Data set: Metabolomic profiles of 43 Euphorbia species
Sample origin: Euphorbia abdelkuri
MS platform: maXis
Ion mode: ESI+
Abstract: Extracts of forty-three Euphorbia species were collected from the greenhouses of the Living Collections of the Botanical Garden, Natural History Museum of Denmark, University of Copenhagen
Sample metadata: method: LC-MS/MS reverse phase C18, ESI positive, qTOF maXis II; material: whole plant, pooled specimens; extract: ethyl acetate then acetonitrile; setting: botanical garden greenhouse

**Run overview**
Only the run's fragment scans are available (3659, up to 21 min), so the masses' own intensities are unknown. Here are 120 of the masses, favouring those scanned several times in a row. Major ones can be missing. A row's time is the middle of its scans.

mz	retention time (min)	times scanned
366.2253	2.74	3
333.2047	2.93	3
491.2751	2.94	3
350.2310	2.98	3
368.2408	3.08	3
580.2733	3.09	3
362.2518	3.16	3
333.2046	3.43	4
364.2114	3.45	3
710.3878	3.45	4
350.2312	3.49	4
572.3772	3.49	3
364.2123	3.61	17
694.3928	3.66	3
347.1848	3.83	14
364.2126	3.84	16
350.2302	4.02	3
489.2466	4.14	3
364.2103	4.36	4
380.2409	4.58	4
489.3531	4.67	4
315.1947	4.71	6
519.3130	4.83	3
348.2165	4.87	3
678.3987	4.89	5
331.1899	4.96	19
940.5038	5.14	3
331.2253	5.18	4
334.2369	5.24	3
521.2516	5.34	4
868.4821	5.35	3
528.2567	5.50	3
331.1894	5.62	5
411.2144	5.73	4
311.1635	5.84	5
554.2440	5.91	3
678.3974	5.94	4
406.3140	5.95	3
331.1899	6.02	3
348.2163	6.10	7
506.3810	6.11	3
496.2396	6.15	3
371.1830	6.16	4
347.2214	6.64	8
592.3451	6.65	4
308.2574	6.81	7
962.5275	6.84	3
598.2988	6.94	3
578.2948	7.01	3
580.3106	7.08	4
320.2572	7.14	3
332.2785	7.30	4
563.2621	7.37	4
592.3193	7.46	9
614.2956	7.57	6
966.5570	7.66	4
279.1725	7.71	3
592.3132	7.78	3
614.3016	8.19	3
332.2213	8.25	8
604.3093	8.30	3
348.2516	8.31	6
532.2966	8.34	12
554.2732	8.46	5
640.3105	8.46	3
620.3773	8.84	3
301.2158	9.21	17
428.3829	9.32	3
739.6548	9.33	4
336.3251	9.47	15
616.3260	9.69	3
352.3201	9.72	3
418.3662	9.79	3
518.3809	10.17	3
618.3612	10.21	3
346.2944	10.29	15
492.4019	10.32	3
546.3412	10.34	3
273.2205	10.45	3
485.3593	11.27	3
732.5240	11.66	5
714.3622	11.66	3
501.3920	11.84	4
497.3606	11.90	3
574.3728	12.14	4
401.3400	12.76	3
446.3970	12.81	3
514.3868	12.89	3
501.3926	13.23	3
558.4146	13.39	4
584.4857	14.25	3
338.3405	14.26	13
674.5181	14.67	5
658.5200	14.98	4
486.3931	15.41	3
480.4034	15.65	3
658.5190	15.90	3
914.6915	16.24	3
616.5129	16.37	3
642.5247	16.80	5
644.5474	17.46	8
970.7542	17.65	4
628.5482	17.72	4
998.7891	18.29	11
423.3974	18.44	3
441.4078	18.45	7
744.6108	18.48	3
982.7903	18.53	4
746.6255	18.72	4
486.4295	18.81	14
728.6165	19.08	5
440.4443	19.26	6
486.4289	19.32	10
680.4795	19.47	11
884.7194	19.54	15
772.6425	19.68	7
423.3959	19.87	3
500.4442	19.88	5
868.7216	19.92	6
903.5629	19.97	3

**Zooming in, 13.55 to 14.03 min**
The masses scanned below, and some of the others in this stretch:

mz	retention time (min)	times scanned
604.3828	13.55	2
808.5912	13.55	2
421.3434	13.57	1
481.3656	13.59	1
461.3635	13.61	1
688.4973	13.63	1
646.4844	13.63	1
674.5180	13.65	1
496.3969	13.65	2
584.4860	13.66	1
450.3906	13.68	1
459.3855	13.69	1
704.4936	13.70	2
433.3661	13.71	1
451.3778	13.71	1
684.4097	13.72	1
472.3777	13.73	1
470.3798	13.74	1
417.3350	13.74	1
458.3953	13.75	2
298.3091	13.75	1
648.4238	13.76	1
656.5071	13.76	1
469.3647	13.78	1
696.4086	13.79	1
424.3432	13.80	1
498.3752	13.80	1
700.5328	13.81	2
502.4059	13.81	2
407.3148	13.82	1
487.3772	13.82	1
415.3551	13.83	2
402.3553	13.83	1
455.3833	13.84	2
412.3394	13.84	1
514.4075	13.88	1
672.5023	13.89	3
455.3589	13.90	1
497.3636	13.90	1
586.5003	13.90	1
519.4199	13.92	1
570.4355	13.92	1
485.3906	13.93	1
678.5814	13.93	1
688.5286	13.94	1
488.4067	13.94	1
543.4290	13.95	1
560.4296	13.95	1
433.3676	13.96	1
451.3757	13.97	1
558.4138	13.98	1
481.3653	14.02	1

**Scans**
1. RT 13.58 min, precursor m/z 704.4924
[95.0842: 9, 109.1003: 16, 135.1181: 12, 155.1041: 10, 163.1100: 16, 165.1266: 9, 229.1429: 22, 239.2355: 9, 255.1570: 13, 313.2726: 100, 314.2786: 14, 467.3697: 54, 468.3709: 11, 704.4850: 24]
Best ion formula, uncertain: C37H70NO11+. (p = 0.77).
Fragment ions: 704.4850 = C37H70NO11+ precursor; 467.3697 = C28H51O5+; 313.2726 = C19H37O3+; 255.1570 = C14H23O4+; 239.2355 = C16H31O+; 229.1429 = C12H21O4+; 165.1266 = C11H17O+; 163.1100 = C11H15O+; 109.1003 = C8H13+; 95.0842 = C7H11+

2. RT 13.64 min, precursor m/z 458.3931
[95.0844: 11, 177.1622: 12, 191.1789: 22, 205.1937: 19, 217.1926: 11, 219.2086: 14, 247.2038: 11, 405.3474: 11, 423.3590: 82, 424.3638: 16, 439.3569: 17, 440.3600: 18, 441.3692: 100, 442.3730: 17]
Low-mass fragments fit 95.0844 C7H11+.

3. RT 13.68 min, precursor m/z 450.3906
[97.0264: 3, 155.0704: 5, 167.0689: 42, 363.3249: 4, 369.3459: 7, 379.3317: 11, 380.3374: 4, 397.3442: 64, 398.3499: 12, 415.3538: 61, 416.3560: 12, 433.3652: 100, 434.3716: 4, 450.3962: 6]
Ion C28H52NO3+, likely [M+NH4]+ of C28H48O3; structure open. (p = 0.96).
Fragment ions: 450.3962 = C28H52NO3+ precursor; 433.3652 = C28H49O3+ loss of NH3; 415.3538 = C28H47O2+ loss of H2O + NH3; 397.3442 = C28H45O+ loss of 2 H2O + NH3; 379.3317 = C28H43+; 363.3249 = C24H43O2+ loss of C4H9NO; 167.0689 = C9H11O3+

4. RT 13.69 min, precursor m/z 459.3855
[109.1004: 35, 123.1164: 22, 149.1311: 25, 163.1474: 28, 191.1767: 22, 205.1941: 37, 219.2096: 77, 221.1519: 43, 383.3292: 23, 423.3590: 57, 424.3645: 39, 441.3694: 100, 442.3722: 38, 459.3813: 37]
Low-mass fragments fit 163.1474 C12H19+, 123.1164 C9H15+, 109.1004 C8H13+.

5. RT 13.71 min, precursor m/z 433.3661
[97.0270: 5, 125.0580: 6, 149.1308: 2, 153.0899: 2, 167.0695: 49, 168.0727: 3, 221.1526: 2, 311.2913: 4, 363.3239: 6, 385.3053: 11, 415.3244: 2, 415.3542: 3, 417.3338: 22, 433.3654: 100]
Best ion formula, uncertain: C28H49O3+. (p = 0.55).
Fragment ions: 433.3654 = C28H49O3+ precursor; 417.3338 = C27H45O3+ loss of CH4; 415.3542 = C28H47O2+ loss of H2O; 363.3239 = C24H43O2+ loss of C4H6O; 311.2913 = C20H39O2+ loss of C8H10O; 167.0695 = C9H11O3+; 125.0580 = C7H9O2+; 97.0270 = C5H5O2+

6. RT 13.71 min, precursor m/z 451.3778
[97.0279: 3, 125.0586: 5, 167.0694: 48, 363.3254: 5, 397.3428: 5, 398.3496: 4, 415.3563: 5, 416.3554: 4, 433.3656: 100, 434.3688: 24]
Ion C28H51O4+, likely [M+H]+ of C28H50O4; structure open. (p = 0.81).
Fragment ions: 433.3656 = C28H49O3+ loss of H2O; 397.3428 = C28H45O+ loss of 3 H2O; 167.0694 = C9H11O3+; 125.0586 = C7H9O2+

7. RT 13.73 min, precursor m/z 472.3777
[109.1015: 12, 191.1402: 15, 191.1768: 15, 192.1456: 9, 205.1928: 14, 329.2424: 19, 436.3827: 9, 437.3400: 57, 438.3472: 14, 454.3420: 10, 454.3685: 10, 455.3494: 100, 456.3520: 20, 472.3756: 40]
Ion C30H50NO3+, likely [M+NH4]+ of C30H46O3; structure open. This scan alone may not settle the call. (p = 0.78).
Fragment ions: 472.3756 = C30H50NO3+ precursor; 455.3494 = C30H47O3+ loss of NH3; 454.3420 = C30H46O3+•; 438.3472 = C30H46O2+•; 437.3400 = C30H45O2+ loss of H2O + NH3; 205.1928 = C15H25+

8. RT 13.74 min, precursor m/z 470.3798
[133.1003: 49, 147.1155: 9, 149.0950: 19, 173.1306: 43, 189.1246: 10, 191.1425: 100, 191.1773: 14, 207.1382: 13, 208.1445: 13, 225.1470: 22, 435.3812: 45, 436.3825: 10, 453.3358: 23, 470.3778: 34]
Low-mass fragments fit 173.1306 C13H17+, 149.0950 C10H13O+, 147.1155 C11H15+, 133.1003 C10H13+.

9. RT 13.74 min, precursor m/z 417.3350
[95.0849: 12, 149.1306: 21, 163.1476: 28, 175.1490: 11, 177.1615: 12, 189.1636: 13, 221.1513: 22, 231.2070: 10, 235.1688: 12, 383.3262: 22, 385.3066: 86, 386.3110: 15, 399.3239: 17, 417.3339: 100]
Composition C27H45O3+; not identified further. (p = 0.99).
Fragment ions: 417.3339 = C27H45O3+ precursor; 399.3239 = C27H43O2+ loss of H2O; 385.3066 = C26H41O2+ loss of CH4O; 235.1688 = C15H23O2+ loss of C12H22O; 221.1513 = C14H21O2+ loss of C13H24O; 163.1476 = C12H19+; 95.0849 = C7H11+
Candidates, with the chance of each: 0.20 CCC1C(O)C2C3CCC(C(C)CCC(=O)O)C3(C)CCC2C2(C)CCC(OC)CC12 as [M+H-H2O]+; 0.05 Secalciferol, C=C1CCC(O)CC1=CC=C1CCCC2(C)C1CCC2C(C)CCC(O)C(C)(C)O as [M+H]+; 0.75 something else

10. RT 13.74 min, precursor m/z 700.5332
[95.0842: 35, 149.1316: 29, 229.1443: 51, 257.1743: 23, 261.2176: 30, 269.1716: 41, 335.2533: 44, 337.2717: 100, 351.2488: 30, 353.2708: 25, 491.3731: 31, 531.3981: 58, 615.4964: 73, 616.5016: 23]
Low-mass fragments fit 95.0842 C7H11+.

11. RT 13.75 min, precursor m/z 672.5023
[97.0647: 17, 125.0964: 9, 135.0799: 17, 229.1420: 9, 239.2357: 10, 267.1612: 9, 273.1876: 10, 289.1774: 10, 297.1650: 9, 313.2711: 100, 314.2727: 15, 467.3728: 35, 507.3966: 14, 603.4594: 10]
Ion C37H70NO9+, likely [M+NH4]+ of C37H66O9; structure open. (p = 0.74).
Fragment ions: 313.2711 = C19H37O3+; 289.1774 = C18H25O3+; 239.2357 = C16H31O+; 229.1420 = C12H21O4+; 135.0799 = C9H11O+; 97.0647 = C6H9O+

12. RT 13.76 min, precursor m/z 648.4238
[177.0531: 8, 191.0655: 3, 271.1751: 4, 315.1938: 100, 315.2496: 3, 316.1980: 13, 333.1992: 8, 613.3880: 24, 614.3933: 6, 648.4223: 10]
Best ion formula, uncertain: C40H58NO6+. (p = 0.79).
Fragment ions: 648.4223 = C40H58NO6+ precursor; 315.1938 = C20H27O3+; 177.0531 = C10H9O3+

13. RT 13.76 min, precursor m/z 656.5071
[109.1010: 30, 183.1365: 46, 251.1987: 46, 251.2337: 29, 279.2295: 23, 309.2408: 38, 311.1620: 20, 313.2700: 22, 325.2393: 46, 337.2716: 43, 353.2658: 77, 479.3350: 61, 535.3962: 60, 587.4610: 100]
Best ion formula, uncertain: C37H70NO8+. (p = 0.57).
Fragment ions: 353.2658 = C21H37O4+; 337.2716 = C21H37O3+; 325.2393 = C22H31NO+•; 311.1620 = C20H23O3+; 309.2408 = C19H33O3+; 279.2295 = C18H31O2+; 251.1987 = C16H27O2+; 183.1365 = C11H19O2+; 109.1010 = C8H13+

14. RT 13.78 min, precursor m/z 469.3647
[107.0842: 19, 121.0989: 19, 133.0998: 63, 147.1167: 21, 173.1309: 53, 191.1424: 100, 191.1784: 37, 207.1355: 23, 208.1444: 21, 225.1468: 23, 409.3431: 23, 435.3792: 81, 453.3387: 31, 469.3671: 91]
Composition C31H49O3+; not identified further. (p = 0.96).
Fragment ions: 469.3671 = C31H49O3+ precursor; 409.3431 = C29H45O+ loss of C2H4O2; 225.1468 = C13H21O3+; 208.1444 = C13H20O2+•; 191.1424 = C13H19O+; 173.1309 = C13H17+; 147.1167 = C11H15+; 133.0998 = C10H13+; 107.0842 = C8H11+
Candidates for C31H48O3 [M+H]+, with the chance of each: 0.18 COC(=O)C12CCC(C)(C)CC1=C1CCC3C4(C)CCC(=O)C(C)(C)C4CCC3(C)C1(C)CC2; 0.07 methyl betulonate, C=C(C)C1CCC2(C(=O)OC)CCC3(C)C(CCC4C5(C)CCC(=O)C(C)(C)C5CCC43C)C12; 0.75 something else

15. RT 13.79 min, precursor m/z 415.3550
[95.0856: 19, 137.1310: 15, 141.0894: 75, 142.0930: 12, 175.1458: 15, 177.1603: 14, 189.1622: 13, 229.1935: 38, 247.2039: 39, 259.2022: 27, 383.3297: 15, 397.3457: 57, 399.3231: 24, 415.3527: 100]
Composition C28H47O2+; not identified further. (p = 1.00).
Fragment ions: 415.3527 = C28H47O2+ precursor; 399.3231 = C27H43O2+ loss of CH4; 397.3457 = C28H45O+ loss of H2O; 383.3297 = C27H43O+ loss of CH4O; 247.2039 = C17H27O+ loss of C11H20O; 229.1935 = C17H25+ loss of C11H22O2; 189.1622 = C14H21+; 141.0894 = C8H13O2+; 137.1310 = C10H17+; 95.0856 = C7H11+

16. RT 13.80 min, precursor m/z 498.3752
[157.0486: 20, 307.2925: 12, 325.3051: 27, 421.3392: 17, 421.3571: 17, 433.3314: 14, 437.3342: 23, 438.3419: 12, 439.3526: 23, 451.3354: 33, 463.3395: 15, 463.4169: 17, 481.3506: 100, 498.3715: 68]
Not annotated.

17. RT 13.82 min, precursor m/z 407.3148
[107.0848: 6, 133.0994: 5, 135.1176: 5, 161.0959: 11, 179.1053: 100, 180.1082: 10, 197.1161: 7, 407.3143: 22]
Ranked ion formulas (unconfirmed): C25H43O4+, score 0.30. Low-mass fragments fit 107.0848 C8H11+.

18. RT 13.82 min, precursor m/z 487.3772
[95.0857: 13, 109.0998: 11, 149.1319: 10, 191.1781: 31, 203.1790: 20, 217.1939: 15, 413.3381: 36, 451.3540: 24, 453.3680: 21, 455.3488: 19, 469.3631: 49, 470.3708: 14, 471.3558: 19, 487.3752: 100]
Best ion formula, uncertain: C31H51O4+. (p = 0.81).
Fragment ions: 487.3752 = C31H51O4+ precursor; 470.3708 = C31H50O3+•; 469.3631 = C31H49O3+ loss of H2O; 455.3488 = C30H47O3+ loss of CH4O; 451.3540 = C31H47O2+ loss of 2 H2O; 413.3381 = C28H45O2+ loss of C3H6O2; 217.1939 = C16H25+; 203.1790 = C15H23+; 109.0998 = C8H13+; 95.0857 = C7H11+

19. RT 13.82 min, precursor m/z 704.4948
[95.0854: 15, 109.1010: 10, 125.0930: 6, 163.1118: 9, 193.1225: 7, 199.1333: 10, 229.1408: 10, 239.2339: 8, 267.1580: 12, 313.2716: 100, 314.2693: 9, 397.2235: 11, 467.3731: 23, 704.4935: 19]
Best ion formula, uncertain: C37H70NO11+. (p = 0.53).
Fragment ions: 704.4935 = C37H70NO11+ precursor; 313.2716 = C19H37O3+; 267.1580 = C15H23O4+; 229.1408 = C12H21O4+; 109.1010 = C8H13+; 95.0854 = C7H11+

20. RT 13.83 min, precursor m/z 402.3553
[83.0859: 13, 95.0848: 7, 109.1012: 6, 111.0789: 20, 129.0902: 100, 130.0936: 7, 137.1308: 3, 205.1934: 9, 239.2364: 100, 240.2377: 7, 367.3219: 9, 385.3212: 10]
Ranked ion formulas (unconfirmed): C23H48NO4+, score 0.82. Under C23H48NO4+: fragments: 239.2364 C16H31O+, 205.1934 C15H25+, 129.0902 C7H13O2+, 111.0789 C7H11O+, 109.1012 C8H13+, 95.0848 C7H11+, 83.0859 C6H11+.

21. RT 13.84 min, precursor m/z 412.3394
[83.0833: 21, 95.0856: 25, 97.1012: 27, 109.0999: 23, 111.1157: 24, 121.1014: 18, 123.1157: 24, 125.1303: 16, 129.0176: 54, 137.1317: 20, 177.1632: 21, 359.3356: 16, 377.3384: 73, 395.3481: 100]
Ion C24H46NO4+, likely [M+NH4]+ of C24H42O4; structure open.

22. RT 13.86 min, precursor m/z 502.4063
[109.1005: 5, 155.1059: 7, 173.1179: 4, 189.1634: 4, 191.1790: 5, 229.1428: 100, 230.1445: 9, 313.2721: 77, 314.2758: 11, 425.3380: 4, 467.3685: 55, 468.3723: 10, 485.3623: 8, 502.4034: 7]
Best ion formula, uncertain: C28H56NO6+.
Fragment ions: 502.4034 = C28H56NO6+ precursor; 467.3685 = C28H51O5+ loss of H2O + NH3; 313.2721 = C19H37O3+ loss of C9H19NO3; 229.1428 = C12H21O4+; 155.1059 = C9H15O2+; 109.1005 = C8H13+

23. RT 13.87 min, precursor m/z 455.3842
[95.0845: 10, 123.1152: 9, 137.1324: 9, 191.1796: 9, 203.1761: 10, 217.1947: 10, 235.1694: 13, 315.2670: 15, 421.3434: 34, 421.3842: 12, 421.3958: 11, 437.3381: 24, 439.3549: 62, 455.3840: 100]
Mass differences fit H2S to 421.3958. Low-mass fragments fit 95.0845 C7H11+.

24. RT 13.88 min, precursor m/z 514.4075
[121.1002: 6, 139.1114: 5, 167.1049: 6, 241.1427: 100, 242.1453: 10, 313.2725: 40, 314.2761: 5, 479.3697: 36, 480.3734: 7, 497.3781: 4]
Composition C29H56NO6+; not identified further. (p = 0.99).
Fragment ions: 497.3781 = C29H53O6+ loss of NH3; 479.3697 = C29H51O5+ loss of H2O + NH3; 313.2725 = C19H37O3+; 241.1427 = C13H21O4+; 167.1049 = C10H15O2+; 139.1114 = C9H15O+

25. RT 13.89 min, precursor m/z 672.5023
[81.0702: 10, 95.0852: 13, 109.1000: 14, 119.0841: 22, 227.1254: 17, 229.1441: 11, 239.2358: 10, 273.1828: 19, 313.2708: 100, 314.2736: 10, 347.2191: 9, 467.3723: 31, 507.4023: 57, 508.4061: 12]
Ion C37H70NO9+, likely [M+NH4]+ of C37H66O9; structure open. (p = 0.80).
Fragment ions: 507.4023 = C31H55O5+ loss of C6H15NO4; 347.2191 = C21H31O4+; 313.2708 = C19H37O3+; 273.1828 = C18H25O2+; 239.2358 = C16H31O+; 229.1441 = C15H19NO+•; 227.1254 = C12H19O4+; 119.0841 = C9H11+; 109.1000 = C8H13+; 95.0852 = C7H11+; 81.0702 = C6H9+

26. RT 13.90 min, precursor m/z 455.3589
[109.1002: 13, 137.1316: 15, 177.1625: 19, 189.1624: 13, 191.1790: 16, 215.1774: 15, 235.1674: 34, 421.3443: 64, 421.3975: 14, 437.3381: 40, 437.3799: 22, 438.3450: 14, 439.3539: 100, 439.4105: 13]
Low-mass fragments fit 137.1316 C10H17+, 109.1002 C8H13+.

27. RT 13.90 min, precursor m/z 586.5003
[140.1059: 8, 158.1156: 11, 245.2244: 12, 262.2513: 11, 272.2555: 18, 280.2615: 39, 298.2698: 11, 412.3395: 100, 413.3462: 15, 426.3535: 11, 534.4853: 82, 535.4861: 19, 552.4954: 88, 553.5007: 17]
A weak lead: Cer 34:1;O5, C34H67NO6, [M+H]+.

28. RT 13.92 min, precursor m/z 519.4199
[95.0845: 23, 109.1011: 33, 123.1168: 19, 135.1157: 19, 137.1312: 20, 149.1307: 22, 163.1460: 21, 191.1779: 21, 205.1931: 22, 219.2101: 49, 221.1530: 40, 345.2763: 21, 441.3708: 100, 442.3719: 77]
Ion C32H56NO4+, likely [M+NH4]+ of C32H52O4; structure open. What was isolated is the M+1 isotope of that ion. (p = 0.78)

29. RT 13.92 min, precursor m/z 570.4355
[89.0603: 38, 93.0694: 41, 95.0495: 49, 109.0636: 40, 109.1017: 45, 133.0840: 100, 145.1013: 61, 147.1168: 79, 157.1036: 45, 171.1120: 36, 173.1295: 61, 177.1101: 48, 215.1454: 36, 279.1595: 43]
Low-mass fragments fit 171.1120 C8H15N2O2+, 93.0694 C7H9+.

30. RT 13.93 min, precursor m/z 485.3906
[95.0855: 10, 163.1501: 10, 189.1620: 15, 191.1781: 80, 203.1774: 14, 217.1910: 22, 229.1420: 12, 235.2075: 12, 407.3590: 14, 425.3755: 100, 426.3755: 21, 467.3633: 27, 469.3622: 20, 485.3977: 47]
Low-mass fragments fit 95.0855 C7H11+.

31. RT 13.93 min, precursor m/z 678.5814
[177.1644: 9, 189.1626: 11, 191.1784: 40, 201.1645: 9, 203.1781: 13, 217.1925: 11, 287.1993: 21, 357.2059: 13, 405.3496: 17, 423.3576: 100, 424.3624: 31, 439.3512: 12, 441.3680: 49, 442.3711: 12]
Ranked ion formulas (unconfirmed): C45H76NO3+, score 0.14.

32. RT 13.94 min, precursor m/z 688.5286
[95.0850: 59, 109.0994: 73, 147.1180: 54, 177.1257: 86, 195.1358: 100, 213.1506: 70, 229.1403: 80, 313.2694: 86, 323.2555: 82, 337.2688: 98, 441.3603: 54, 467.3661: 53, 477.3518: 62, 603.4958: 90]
Low-mass fragments fit 95.0850 C7H11+.

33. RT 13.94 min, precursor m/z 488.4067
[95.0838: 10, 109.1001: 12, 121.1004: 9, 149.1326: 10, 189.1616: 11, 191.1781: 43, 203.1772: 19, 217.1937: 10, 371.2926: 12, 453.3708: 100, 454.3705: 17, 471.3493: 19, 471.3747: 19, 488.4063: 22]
Ion C31H54NO3+, likely [M+NH4]+ of C31H50O3; structure open. (p = 0.97).
Fragment ions: 488.4063 = C31H54NO3+ precursor; 453.3708 = C31H49O2+ loss of H2O + NH3; 371.2926 = C25H39O2+ loss of C6H15NO; 217.1937 = C16H25+; 203.1772 = C15H23+; 189.1616 = C14H21+; 109.1001 = C8H13+

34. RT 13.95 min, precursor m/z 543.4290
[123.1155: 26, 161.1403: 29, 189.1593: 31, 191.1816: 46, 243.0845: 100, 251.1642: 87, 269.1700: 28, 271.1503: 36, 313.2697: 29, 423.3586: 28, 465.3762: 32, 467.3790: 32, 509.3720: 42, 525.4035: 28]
Low-mass fragments fit 123.1155 C9H15+.

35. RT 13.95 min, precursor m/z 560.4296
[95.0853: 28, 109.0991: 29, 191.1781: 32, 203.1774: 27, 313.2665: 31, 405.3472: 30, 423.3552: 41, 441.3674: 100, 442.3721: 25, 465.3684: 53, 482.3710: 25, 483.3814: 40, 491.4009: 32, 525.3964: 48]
Low-mass fragments fit 95.0853 C7H11+.

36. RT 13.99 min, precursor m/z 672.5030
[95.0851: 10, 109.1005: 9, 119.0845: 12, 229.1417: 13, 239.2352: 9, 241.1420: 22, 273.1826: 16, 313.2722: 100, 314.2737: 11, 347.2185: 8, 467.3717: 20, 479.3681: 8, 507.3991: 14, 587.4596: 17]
Best ion formula, uncertain: C37H70NO9+. This scan alone may not settle the call. (p = 0.73).
Fragment ions: 507.3991 = C31H55O5+ loss of C6H15NO4; 479.3681 = C29H51O5+ loss of C8H19NO4; 467.3717 = C28H51O5+; 347.2185 = C21H31O4+; 313.2722 = C19H37O3+; 273.1826 = C18H25O2+; 241.1420 = C13H21O4+; 239.2352 = C16H31O+; 229.1417 = C12H21O4+; 119.0845 = C9H11+; 109.1005 = C8H13+; 95.0851 = C7H11+

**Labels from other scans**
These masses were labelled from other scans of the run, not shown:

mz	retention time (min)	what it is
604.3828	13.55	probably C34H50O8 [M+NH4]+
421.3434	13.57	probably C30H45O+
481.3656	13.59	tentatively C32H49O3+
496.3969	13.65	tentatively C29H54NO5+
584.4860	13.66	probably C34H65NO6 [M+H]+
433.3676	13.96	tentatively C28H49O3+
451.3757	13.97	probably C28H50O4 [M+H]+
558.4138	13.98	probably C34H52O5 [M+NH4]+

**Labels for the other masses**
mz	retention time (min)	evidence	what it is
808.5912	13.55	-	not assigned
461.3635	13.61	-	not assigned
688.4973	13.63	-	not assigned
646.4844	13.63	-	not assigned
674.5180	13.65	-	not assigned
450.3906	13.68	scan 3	probably C28H48O3 [M+NH4]+
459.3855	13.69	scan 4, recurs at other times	not assigned (perhaps background, or a peak's tail)
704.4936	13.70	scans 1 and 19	tentatively C37H70NO11+
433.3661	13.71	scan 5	tentatively C28H49O3+
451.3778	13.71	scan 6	probably C28H50O4 [M+H]+
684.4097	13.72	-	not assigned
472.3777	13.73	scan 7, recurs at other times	probably C30H46O3 [M+NH4]+ (perhaps background, or a peak's tail)
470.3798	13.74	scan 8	not assigned
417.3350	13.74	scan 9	C27H45O3+
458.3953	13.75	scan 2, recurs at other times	not assigned (perhaps background, or a peak's tail)
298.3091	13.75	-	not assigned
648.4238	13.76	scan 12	tentatively C40H58NO6+
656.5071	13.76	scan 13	tentatively C37H70NO8+
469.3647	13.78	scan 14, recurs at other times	C31H49O3+ (perhaps background, or a peak's tail)
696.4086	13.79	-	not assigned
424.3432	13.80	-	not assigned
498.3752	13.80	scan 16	not assigned
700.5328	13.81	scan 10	not assigned
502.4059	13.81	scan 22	tentatively C28H56NO6+
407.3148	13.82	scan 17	not assigned
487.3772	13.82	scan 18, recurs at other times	tentatively C31H51O4+ (perhaps background, or a peak's tail)
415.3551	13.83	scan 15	C28H47O2+
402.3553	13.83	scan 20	not assigned
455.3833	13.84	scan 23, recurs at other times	not assigned (perhaps background, or a peak's tail)
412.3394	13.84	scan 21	probably C24H42O4 [M+NH4]+
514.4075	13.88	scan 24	C29H56NO6+
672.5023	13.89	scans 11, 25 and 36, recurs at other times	probably C37H66O9 [M+NH4]+ (perhaps background, or a peak's tail)
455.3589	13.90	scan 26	not assigned
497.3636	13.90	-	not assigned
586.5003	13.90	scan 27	tentatively Cer 34:1;O5, C34H67NO6 [M+H]+
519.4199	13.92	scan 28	perhaps an isotope peak of C32H56NO4+
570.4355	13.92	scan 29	not assigned
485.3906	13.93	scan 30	not assigned
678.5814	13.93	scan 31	not assigned
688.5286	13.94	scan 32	not assigned
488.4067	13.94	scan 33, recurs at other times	probably C31H50O3 [M+NH4]+ (perhaps background, or a peak's tail)
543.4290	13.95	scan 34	not assigned
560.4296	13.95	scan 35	not assigned
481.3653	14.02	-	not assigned